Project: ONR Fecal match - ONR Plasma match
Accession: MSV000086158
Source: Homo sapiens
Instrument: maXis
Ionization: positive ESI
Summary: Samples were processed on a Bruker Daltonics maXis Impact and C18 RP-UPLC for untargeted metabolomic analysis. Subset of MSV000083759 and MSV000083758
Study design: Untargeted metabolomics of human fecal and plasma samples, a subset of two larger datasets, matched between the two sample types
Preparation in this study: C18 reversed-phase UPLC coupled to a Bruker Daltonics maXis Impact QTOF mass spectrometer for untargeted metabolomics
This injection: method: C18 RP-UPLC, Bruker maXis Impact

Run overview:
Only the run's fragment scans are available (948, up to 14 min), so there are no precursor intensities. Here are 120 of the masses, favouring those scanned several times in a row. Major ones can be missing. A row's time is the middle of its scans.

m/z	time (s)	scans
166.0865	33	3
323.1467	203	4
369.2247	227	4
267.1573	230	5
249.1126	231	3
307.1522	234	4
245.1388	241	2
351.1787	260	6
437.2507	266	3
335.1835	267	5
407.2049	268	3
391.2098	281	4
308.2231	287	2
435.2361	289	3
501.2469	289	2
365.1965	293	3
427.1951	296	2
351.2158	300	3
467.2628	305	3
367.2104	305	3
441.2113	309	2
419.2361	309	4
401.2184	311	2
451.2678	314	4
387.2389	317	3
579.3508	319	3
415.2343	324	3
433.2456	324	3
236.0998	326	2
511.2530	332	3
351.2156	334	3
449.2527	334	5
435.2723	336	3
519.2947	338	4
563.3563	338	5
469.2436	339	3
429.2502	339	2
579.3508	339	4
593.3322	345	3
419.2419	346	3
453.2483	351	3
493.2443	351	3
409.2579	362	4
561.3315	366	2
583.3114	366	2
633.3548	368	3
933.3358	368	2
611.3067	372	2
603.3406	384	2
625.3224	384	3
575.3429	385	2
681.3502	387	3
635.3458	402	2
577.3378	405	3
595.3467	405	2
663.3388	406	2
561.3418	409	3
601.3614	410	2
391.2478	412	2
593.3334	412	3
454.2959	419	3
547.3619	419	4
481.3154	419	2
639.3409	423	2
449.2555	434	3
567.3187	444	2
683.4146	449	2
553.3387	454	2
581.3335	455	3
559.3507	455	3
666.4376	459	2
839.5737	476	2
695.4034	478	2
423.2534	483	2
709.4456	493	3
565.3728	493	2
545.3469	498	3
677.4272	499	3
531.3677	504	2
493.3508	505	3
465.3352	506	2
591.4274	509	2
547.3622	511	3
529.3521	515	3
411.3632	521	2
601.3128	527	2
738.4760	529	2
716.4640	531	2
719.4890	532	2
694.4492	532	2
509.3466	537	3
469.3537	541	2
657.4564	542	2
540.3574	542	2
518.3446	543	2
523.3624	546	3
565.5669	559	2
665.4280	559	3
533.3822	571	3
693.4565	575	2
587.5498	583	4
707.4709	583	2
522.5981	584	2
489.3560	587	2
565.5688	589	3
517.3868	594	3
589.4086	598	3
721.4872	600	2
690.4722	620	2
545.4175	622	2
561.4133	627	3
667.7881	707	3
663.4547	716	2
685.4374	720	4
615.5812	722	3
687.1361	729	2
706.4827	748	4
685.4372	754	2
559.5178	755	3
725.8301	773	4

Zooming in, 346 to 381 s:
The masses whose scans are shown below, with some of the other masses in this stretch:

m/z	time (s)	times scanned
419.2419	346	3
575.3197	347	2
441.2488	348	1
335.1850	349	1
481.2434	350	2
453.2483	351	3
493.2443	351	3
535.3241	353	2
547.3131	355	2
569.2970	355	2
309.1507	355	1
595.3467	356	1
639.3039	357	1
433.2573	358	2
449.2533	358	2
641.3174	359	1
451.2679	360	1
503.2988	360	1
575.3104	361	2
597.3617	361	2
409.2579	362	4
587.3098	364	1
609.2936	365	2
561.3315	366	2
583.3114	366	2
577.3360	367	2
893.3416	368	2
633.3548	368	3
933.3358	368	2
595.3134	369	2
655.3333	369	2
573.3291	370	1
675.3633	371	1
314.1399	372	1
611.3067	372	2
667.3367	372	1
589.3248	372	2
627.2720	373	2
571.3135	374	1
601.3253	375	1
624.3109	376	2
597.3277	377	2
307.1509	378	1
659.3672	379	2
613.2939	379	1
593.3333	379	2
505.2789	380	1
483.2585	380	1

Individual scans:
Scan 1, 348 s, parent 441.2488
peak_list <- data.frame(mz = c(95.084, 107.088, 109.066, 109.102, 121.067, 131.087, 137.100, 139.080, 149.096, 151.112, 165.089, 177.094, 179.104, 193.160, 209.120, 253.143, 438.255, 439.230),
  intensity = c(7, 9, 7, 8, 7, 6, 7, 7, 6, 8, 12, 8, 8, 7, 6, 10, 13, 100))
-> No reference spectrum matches. No formula scored well. Small ions: 131.087 C10H11+, 109.102 C8H13+.

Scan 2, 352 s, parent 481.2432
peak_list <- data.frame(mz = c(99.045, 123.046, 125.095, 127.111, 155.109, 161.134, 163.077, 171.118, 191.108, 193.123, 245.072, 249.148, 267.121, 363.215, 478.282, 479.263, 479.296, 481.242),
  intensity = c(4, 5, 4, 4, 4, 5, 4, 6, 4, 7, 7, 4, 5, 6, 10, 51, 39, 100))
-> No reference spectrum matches. No formula scored well. Small ions: 171.118 C13H15+, 161.134 C12H17+, 123.046 C7H7O2+, 99.045 C5H7O2+.

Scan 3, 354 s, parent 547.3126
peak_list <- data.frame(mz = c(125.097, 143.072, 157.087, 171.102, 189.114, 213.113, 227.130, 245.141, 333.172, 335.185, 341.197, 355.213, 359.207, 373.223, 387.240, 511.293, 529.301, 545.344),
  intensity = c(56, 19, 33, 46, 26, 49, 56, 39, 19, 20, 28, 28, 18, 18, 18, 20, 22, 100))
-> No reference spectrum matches. No formula scored well. Losses from the precursor: H2O to 529.301, 2 H2O to 511.293.

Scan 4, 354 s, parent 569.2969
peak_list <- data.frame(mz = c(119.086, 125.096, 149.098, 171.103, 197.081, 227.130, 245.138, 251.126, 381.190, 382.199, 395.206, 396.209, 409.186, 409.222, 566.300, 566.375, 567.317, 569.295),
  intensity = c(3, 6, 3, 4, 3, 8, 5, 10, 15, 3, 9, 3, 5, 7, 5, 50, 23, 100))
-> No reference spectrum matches. No formula scored well. Small ions: 149.098 C10H13O+, 119.086 C9H11+.

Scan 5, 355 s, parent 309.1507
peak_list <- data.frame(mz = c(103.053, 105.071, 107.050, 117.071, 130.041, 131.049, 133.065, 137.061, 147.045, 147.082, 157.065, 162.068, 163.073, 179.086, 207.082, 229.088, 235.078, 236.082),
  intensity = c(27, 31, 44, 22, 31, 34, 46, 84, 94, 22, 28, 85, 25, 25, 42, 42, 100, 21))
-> Ion formula probably C20H21O3+.
Fragment ions:
  235.078 C16H11O2+ loss of C4H10O
  229.088 C14H13O3+ loss of C6H8
  207.082 C15H11O+
  179.086 C14H11+
  157.065 C11H9O+
  147.082 C10H11O+
  147.045 C9H7O2+
  137.061 C8H9O2+
  133.065 C9H9O+
  131.049 C9H7O+
  117.071 C9H9+
  107.050 C7H7O+
  105.071 C8H9+

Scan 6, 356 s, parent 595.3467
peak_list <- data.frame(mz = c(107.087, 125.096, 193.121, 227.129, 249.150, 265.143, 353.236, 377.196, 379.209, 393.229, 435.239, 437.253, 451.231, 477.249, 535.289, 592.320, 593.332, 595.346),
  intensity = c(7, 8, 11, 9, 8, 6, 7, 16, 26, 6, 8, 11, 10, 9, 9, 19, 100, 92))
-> Ion formula probably C30H52NaO10+.

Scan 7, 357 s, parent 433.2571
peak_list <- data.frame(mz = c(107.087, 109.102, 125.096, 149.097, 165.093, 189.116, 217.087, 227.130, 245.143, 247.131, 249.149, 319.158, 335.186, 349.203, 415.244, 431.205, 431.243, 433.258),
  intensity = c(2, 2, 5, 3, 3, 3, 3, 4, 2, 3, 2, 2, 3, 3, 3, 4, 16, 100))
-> Ion formula probably C23H38NaO6+. A better scan would help confirm this.
Fragment ions:
  433.258 precursor
  415.244 C23H36NaO5+ loss of H2O
  349.203 C20H29O5+
  249.149 C15H21O3+
  247.131 C13H20NaO3+
  227.130 C12H19O4+
  217.087 C13H13O3+
  165.093 C10H13O2+
  149.097 C10H13O+
  109.102 C8H13+
  107.087 C8H11+

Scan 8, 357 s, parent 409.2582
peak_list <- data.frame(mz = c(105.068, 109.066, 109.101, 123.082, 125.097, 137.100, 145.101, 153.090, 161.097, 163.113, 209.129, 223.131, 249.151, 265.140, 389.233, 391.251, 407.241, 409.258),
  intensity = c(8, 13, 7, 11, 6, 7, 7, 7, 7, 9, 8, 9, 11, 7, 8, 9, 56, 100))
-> Ion formula probably C23H37O6+.

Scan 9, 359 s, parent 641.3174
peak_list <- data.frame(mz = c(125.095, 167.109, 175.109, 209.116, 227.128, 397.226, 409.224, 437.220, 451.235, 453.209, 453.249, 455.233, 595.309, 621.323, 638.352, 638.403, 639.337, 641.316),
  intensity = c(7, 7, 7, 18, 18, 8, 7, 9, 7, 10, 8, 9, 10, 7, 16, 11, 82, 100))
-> Ion formula probably C32H49O13+.

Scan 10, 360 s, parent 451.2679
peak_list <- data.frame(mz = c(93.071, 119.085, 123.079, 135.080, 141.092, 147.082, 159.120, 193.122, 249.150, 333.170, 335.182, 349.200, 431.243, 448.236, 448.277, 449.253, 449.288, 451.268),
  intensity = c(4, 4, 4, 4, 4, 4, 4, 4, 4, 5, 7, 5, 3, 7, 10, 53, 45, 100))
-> Ion formula probably C23H40NaO7+. The call may need more than this one scan.

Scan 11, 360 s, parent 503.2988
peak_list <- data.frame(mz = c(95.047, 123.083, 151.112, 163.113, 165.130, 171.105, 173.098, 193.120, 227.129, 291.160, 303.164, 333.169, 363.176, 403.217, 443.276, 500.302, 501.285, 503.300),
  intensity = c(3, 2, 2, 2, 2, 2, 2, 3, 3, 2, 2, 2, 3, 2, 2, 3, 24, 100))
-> Ion formula probably C27H44NaO7+.

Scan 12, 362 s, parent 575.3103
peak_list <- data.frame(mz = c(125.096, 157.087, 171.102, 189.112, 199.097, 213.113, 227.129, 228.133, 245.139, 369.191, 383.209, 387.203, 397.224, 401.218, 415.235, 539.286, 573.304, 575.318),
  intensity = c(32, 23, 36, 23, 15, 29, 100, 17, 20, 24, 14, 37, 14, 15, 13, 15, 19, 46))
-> Ion formula probably C28H47O12+.
Fragment ions:
  539.286 C28H43O10+ loss of 2 H2O
  415.235 C21H35O8+
  401.218 C20H33O8+
  397.224 C21H33O7+
  387.203 C19H31O8+
  383.209 C20H31O7+
  369.191 C19H29O7+
  245.139 C12H21O5+
  227.129 C12H19O4+
  213.113 C11H17O4+
  199.097 C10H15O4+
  189.112 C9H17O4+
  171.102 C9H15O3+
  157.087 C8H13O3+

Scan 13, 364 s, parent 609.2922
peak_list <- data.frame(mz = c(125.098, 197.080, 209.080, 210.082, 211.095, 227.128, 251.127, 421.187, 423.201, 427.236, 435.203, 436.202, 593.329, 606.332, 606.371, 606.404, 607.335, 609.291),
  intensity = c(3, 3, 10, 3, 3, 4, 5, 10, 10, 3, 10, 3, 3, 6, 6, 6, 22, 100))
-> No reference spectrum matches. No formula scored well.

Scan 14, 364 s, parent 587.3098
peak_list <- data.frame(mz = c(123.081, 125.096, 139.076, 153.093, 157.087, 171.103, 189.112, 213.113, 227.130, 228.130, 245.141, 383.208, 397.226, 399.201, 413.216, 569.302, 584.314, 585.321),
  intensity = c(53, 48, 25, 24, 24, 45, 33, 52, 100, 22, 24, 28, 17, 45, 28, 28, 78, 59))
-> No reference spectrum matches. No formula scored well. Losses from the precursor: H2O to 569.302.

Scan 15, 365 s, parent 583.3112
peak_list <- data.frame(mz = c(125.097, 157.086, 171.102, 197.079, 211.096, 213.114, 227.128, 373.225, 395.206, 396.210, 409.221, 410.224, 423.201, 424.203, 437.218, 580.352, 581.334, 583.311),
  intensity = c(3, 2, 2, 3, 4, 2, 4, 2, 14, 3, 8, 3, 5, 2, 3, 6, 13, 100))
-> Ion formula probably C28H48NaO11+.
Fragment ions:
  583.311 precursor
  437.218 C21H34NaO8+
  423.201 C20H32NaO8+
  373.225 C19H33O7+
  227.128 C12H19O4+
  213.114 C11H17O4+
  197.079 C8H14NaO4+
  171.102 C9H15O3+
  157.086 C8H13O3+

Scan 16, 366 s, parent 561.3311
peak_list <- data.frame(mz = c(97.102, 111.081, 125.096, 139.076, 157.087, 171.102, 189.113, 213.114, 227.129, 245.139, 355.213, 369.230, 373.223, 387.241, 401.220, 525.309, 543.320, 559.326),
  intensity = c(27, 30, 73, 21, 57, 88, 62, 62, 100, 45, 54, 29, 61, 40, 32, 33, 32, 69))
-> Ion formula probably C28H49O11+.
Fragment ions:
  543.320 C28H47O10+ loss of H2O
  525.309 C28H45O9+ loss of 2 H2O
  401.220 C20H33O8+
  387.241 C20H35O7+
  373.223 C19H33O7+
  369.230 C20H33O6+
  355.213 C19H31O6+
  245.139 C12H21O5+
  227.129 C12H19O4+
  213.114 C11H17O4+
  189.113 C9H17O4+
  171.102 C9H15O3+
  157.087 C8H13O3+
  139.076 C8H11O2+
  111.081 C7H11O+
  97.102 C7H13+

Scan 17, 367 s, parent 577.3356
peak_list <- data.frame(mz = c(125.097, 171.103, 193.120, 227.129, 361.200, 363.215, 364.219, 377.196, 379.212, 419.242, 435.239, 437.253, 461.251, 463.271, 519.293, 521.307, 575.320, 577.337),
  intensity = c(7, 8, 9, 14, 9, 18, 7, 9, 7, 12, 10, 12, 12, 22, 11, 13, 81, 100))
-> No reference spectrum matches. Ranked ion formulas (unconfirmed): C27H49N2O11+ 0.18.

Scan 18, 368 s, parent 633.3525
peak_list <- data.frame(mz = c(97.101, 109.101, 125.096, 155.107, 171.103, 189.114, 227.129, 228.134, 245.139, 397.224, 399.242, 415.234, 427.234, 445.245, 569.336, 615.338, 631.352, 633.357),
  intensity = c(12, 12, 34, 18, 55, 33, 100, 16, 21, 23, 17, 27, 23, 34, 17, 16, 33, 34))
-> Ion formula probably C31H53O13+.
Fragment ions:
  615.338 C31H51O12+ loss of H2O
  569.336 C30H49O10+ loss of CH2O2 + H2O
  445.245 C22H37O9+
  427.234 C22H35O8+
  415.234 C21H35O8+
  399.242 C21H35O7+
  397.224 C21H33O7+
  245.139 C12H21O5+
  227.129 C12H19O4+
  189.114 C9H17O4+
  171.103 C9H15O3+
  155.107 C9H15O2+
  109.101 C8H13+
  97.101 C7H13+

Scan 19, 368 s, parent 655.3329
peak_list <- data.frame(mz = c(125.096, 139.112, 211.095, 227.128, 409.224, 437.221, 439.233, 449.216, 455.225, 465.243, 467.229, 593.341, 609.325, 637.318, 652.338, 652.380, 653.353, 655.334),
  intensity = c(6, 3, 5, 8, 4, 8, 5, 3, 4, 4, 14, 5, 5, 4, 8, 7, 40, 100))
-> Ion formula probably C31H52NaO13+.

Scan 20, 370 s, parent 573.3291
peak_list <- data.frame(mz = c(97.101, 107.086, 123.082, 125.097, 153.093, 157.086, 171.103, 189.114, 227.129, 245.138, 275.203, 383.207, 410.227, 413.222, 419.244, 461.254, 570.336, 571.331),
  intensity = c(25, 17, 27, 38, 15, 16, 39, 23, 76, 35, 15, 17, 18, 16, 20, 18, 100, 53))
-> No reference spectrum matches. No formula scored well. Small ions: 107.086 C8H11+, 97.101 C7H13+.

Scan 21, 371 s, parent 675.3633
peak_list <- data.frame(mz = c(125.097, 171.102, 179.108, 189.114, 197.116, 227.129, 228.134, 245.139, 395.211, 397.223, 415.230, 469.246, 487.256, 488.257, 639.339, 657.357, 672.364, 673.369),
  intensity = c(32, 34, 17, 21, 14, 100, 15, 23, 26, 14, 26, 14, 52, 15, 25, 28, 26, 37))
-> Ion formula probably C33H55O14+.
Fragment ions:
  639.339 C33H51O12+ loss of 2 H2O
  487.256 C24H39O10+
  469.246 C24H37O9+
  397.223 C21H33O7+
  395.211 C21H31O7+
  245.139 C12H21O5+
  227.129 C12H19O4+
  189.114 C9H17O4+
  179.108 C11H15O2+
  171.102 C9H15O3+

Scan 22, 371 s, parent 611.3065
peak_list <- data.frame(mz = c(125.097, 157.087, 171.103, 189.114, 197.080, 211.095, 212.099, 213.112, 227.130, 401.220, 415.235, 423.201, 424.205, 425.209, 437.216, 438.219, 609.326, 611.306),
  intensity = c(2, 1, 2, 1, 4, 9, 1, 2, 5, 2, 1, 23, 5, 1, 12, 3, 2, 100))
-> Ion formula probably C29H48NaO12+.
Fragment ions:
  611.306 precursor
  401.220 C20H33O8+
  227.130 C12H19O4+
  213.112 C11H17O4+
  211.095 C9H16NaO4+
  197.080 C8H14NaO4+
  189.114 C9H17O4+
  171.103 C9H15O3+
  157.087 C8H13O3+

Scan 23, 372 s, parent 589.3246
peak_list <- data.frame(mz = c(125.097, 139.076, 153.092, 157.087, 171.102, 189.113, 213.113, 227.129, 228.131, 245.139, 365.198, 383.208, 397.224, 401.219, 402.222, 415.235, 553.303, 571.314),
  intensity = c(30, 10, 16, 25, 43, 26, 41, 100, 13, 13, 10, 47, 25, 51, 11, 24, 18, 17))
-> Ion formula probably C29H49O12+.
Fragment ions:
  571.314 C29H47O11+ loss of H2O
  553.303 C29H45O10+ loss of 2 H2O
  415.235 C21H35O8+
  401.219 C20H33O8+
  397.224 C21H33O7+
  383.208 C20H31O7+
  365.198 C20H29O6+
  245.139 C12H21O5+
  227.129 C12H19O4+
  213.113 C11H17O4+
  189.113 C9H17O4+
  171.102 C9H15O3+
  157.087 C8H13O3+
  153.092 C9H13O2+
  139.076 C8H11O2+

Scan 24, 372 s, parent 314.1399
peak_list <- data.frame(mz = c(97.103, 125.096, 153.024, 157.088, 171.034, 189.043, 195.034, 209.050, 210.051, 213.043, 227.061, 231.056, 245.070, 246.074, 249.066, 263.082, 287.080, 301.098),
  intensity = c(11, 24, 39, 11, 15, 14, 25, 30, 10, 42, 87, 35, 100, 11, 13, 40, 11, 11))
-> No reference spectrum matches. No formula scored well.

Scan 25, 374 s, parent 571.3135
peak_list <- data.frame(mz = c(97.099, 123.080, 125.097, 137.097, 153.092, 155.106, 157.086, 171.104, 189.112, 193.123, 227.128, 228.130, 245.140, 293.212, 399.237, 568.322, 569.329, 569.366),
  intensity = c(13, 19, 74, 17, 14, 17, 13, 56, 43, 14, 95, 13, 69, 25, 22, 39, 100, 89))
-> Ion formula C29H47O11+; adduct and structure open. Another ion of the same compound would help confirm this.
Fragment ions:
  399.237 C21H35O7+
  293.212 C18H29O3+
  245.140 C12H21O5+
  227.128 C12H19O4+
  193.123 C12H17O2+
  189.112 C9H17O4+
  171.104 C9H15O3+
  157.086 C8H13O3+
  155.106 C9H15O2+
  153.092 C9H13O2+
  137.097 C9H13O+
  123.080 C8H11O+

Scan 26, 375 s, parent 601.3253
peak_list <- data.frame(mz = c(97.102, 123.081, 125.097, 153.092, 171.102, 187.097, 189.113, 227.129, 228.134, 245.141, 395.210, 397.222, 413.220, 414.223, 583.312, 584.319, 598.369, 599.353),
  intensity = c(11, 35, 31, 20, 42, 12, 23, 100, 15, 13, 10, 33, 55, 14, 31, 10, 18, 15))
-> Ion formula probably C30H49O12+.
Fragment ions:
  583.312 C30H47O11+ loss of H2O
  413.220 C21H33O8+
  397.222 C21H33O7+
  395.210 C21H31O7+
  245.141 C12H21O5+
  227.129 C12H19O4+
  189.113 C9H17O4+
  187.097 C9H15O4+
  171.102 C9H15O3+
  153.092 C9H13O2+
  123.081 C8H11O+
  97.102 C7H13+

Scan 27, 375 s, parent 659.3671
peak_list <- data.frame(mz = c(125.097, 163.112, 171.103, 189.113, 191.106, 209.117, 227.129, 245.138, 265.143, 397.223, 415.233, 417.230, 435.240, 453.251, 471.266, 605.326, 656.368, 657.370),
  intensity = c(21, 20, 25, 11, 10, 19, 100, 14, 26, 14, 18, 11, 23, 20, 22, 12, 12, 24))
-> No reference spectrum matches. No formula scored well.

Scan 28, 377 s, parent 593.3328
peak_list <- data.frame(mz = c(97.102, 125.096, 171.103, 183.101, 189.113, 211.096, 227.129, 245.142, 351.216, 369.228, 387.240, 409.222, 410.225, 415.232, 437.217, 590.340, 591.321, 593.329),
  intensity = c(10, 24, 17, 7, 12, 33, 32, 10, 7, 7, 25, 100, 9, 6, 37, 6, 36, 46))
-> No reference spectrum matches. No formula scored well. Small ions: 97.102 C7H13+.

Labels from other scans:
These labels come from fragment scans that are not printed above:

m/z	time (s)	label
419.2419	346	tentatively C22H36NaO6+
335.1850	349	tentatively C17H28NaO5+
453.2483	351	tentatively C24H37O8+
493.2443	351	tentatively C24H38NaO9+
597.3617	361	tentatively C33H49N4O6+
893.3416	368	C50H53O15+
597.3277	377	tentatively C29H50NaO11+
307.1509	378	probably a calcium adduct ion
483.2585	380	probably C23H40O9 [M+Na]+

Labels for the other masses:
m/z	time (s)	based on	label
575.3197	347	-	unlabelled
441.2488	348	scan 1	unlabelled
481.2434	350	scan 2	unlabelled
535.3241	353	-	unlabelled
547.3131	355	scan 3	unlabelled
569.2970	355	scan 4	unlabelled
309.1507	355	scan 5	tentatively C20H21O3+
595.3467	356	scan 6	tentatively C30H52NaO10+
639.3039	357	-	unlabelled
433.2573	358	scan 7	tentatively C23H38NaO6+
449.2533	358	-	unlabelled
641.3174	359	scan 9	tentatively C32H49O13+
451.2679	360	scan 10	tentatively C23H40NaO7+
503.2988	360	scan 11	tentatively C27H44NaO7+
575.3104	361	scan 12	tentatively C28H47O12+
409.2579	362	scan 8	tentatively C23H37O6+
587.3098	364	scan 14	unlabelled
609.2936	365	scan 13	unlabelled
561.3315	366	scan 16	tentatively C28H49O11+
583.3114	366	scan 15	tentatively C28H48NaO11+
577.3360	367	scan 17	unlabelled
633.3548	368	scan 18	tentatively C31H53O13+
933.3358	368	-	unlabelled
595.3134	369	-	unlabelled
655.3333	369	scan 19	tentatively C31H52NaO13+
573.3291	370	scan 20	unlabelled
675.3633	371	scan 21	tentatively C33H55O14+
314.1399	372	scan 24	unlabelled
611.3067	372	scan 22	tentatively C29H48NaO12+
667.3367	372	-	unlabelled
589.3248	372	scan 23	tentatively C29H49O12+
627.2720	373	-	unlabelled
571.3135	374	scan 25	probably C29H47O11+
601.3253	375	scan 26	tentatively C30H49O12+
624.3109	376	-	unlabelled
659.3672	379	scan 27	unlabelled
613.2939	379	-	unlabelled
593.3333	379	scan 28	unlabelled
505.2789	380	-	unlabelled